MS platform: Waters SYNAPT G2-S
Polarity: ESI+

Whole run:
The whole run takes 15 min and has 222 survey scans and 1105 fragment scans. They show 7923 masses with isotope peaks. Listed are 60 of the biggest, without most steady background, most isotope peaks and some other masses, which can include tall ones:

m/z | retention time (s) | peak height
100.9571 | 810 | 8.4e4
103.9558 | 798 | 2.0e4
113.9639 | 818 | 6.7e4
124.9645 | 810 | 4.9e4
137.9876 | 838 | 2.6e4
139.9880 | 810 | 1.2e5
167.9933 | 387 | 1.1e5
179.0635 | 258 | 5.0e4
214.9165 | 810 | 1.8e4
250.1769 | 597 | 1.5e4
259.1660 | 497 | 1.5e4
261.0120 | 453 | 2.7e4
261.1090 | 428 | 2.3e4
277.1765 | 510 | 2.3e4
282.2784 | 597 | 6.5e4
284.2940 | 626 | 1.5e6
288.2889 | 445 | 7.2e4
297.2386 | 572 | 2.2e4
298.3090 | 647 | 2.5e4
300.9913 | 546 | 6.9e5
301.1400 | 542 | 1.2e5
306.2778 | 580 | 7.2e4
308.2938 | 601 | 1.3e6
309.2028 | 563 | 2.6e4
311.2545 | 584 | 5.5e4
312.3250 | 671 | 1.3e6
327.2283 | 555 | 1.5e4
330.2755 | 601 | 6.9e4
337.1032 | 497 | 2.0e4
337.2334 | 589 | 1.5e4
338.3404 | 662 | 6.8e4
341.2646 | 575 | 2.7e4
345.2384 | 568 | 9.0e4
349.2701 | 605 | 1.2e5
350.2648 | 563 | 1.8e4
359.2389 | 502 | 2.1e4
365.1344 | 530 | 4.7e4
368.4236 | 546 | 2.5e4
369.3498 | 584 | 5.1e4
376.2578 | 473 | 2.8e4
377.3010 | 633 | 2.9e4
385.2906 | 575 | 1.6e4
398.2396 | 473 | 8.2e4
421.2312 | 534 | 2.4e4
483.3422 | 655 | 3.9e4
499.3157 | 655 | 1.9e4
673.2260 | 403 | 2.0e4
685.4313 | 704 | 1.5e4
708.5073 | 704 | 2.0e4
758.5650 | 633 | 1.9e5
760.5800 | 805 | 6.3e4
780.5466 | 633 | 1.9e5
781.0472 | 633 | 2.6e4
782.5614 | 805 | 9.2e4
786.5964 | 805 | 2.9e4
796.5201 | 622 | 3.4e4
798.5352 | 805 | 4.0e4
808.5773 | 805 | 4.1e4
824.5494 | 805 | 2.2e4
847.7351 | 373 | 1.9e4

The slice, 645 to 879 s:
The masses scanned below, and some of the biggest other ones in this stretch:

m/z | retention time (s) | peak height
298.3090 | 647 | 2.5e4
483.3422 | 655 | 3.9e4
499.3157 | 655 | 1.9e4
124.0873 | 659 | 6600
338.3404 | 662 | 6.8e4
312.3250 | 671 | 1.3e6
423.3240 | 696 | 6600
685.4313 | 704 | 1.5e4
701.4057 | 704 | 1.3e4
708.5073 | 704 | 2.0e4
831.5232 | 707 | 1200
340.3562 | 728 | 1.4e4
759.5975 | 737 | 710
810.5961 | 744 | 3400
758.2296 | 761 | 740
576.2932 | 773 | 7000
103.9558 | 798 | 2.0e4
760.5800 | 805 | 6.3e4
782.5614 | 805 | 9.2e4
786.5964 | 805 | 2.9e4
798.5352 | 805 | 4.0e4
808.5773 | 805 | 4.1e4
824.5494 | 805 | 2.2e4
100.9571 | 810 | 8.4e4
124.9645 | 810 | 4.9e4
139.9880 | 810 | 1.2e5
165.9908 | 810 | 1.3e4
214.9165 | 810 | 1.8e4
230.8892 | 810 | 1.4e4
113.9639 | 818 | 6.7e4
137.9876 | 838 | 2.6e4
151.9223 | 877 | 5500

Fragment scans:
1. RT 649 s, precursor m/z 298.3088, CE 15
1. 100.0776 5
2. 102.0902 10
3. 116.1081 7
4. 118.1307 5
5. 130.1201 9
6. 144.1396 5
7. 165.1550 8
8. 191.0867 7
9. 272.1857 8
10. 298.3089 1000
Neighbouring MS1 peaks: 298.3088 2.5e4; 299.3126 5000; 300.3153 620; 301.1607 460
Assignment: The ion is C19H40NO+.

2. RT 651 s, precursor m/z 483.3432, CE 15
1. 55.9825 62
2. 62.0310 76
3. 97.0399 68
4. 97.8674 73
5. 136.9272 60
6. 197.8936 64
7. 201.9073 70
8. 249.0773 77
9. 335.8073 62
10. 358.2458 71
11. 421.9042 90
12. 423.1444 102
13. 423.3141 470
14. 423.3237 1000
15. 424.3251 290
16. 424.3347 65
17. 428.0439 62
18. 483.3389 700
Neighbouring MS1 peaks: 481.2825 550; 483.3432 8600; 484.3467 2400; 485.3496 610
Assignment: Mass differences fit C2H4O2 to 423.3237. Formula: undetermined. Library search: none.

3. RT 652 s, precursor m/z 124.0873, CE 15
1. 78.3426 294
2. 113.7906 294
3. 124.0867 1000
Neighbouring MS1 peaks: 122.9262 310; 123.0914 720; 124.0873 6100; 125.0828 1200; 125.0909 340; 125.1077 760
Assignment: The ion is C6H10N3+. A better scan would help confirm this.

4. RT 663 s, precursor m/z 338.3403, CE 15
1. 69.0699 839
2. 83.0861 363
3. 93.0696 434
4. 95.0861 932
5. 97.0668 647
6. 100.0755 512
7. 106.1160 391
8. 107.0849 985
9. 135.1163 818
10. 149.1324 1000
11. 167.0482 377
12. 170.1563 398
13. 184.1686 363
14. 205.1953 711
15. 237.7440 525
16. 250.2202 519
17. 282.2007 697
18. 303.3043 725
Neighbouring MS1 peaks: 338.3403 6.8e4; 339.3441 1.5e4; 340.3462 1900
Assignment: Mass differences fit H2O + NH3 to 303.3043. Ranked ion formulas (unconfirmed): C22H44NO+ 0.59. If right, neutral C22H43NO, [M+H]+. If C22H44NO+: assigned ions: 303.3043 C22H39+, 184.1686 C11H22NO+, 149.1324 C11H17+, 135.1163 C10H15+, 107.0849 C8H11+, 100.0755 C5H10NO+, 95.0861 C7H11+, 93.0696 C7H9+, 83.0861 C6H11+, 69.0699 C5H9+. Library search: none.

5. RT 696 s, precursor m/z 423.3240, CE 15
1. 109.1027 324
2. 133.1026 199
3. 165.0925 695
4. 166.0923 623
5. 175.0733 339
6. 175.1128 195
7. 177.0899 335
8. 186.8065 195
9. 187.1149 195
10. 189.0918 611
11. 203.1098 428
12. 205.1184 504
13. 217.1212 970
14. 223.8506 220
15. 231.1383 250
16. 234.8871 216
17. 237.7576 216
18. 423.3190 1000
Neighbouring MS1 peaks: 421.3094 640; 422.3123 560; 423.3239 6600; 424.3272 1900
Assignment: Formula: undetermined. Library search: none.

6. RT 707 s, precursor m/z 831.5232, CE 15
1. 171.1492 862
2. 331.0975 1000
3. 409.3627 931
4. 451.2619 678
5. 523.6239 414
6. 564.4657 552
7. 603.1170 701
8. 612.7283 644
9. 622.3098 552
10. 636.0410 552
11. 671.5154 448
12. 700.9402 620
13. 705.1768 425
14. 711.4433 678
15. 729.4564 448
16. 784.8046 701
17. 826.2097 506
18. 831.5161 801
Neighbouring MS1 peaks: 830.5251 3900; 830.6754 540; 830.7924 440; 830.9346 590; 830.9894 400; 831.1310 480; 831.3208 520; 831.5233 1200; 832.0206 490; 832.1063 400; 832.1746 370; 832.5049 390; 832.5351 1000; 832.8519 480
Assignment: Ion formula probably C46H81KO8P+. This ion alone may not settle the call. The spectrum may be mixed.

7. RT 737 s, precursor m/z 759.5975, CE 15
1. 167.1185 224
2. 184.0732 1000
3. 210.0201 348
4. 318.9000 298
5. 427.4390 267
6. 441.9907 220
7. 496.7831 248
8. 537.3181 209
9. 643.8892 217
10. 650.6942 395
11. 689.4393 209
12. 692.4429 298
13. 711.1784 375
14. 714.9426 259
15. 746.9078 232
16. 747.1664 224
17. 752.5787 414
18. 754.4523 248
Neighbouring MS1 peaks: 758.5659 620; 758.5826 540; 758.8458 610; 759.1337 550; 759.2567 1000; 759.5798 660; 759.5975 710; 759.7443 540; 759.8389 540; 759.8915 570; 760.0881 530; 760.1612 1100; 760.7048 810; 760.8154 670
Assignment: A weak lead: PC O-34:3, C42H80NO7P, [M+NH4]+. Some main peaks are unassigned, so the spectrum may be mixed. The spectrum may be mixed.

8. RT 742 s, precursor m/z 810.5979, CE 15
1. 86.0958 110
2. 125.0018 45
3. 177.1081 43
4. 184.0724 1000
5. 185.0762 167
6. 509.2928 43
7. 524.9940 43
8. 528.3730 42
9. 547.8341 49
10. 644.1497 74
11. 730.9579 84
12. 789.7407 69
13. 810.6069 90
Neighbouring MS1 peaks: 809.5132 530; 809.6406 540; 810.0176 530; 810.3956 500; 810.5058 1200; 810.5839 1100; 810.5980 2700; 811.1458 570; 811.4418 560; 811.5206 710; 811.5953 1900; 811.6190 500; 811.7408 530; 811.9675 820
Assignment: Probably PC 38:4, C46H84NO8P, as [M+H]+. The spectrum may be mixed.
Assigned peaks: 810.6069 = C46H85NO8P+ (precursor) | 184.0724 = C5H15NO4P+ | 86.0958 = C5H12N+

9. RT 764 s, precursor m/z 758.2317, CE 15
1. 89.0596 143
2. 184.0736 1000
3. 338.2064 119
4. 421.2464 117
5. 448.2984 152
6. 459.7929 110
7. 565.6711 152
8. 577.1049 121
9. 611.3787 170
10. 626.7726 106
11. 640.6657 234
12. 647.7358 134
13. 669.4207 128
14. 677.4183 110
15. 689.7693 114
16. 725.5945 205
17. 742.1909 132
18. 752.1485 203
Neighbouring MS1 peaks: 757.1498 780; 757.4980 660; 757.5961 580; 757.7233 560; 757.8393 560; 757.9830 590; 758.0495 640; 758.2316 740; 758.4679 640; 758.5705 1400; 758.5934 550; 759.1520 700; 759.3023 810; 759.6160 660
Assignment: Formula: undetermined. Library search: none. The spectrum may be mixed.

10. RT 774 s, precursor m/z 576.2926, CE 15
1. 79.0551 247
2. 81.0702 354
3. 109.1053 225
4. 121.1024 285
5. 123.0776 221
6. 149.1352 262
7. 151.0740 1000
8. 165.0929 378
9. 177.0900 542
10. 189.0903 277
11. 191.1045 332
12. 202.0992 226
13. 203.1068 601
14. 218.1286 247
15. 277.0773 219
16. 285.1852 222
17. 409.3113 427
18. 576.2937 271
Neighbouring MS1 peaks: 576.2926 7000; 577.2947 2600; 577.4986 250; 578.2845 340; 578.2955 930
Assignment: Formula: undetermined. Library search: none.

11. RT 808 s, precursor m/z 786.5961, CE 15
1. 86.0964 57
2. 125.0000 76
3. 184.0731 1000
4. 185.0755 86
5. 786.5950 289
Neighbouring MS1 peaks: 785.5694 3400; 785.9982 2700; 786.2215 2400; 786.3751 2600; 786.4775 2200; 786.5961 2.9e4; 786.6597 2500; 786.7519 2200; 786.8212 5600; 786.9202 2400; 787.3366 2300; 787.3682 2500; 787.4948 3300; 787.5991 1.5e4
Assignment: The ion is C44H85NO8P+. Likely class: Glycerophospholipids. A better scan would help confirm this. The spectrum may be mixed.
Assigned peaks: 786.5950 = C44H85NO8P+ (precursor) | 184.0731 = C5H15NO4P+ | 125.0000 = C2H6O4P+ | 86.0964 = C5H12N+

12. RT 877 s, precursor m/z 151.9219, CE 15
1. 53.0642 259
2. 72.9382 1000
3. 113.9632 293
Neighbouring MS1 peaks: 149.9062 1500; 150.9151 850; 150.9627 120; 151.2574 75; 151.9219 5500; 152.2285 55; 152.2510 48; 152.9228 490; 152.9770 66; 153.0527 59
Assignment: Likely inorganic or metal-containing ion. A better scan would help confirm this.

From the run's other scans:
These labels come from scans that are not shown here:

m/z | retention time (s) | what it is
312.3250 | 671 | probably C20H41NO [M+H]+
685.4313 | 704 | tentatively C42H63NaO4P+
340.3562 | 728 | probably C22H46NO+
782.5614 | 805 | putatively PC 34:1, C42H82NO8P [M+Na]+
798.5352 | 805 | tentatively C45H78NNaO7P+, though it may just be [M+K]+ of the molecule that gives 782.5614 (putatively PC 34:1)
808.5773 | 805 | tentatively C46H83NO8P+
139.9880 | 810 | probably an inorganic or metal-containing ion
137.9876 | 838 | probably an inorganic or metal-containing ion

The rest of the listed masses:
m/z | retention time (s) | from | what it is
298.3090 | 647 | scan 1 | probably C19H40NO+
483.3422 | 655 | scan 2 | unknown
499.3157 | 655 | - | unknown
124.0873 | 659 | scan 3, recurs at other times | probably C6H10N3+ (perhaps background, or a peak's tail)
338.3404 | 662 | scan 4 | unknown
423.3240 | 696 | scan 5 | unknown
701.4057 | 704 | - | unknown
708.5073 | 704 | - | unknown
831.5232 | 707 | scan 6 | tentatively C46H81KO8P+ (the spectrum may be mixed)
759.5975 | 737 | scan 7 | tentatively PC O-34:3, C42H80NO7P [M+NH4]+ (the spectrum may be mixed)
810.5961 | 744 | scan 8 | likely PC 38:4, C46H84NO8P [M+H]+ (the spectrum may be mixed)
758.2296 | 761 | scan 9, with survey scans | probably an isotope peak of 757.7298
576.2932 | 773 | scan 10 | unknown
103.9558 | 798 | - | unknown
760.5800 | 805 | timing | probably [M+H]+ of the molecule that gives 782.5614 (putatively PC 34:1)
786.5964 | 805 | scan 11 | probably C44H85NO8P+ (the spectrum may be mixed)
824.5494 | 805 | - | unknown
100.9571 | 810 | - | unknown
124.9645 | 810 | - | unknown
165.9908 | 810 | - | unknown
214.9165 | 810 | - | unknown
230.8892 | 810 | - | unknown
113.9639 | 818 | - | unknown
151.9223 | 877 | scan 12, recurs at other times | probably an inorganic or metal-containing ion (perhaps background, or a peak's tail)

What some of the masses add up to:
- At 805 s, 2 masses probably come from one molecule, putatively PC 34:1 (C42H82NO8P): 782.5614 [M+Na]+ and 760.5800 [M+H]+.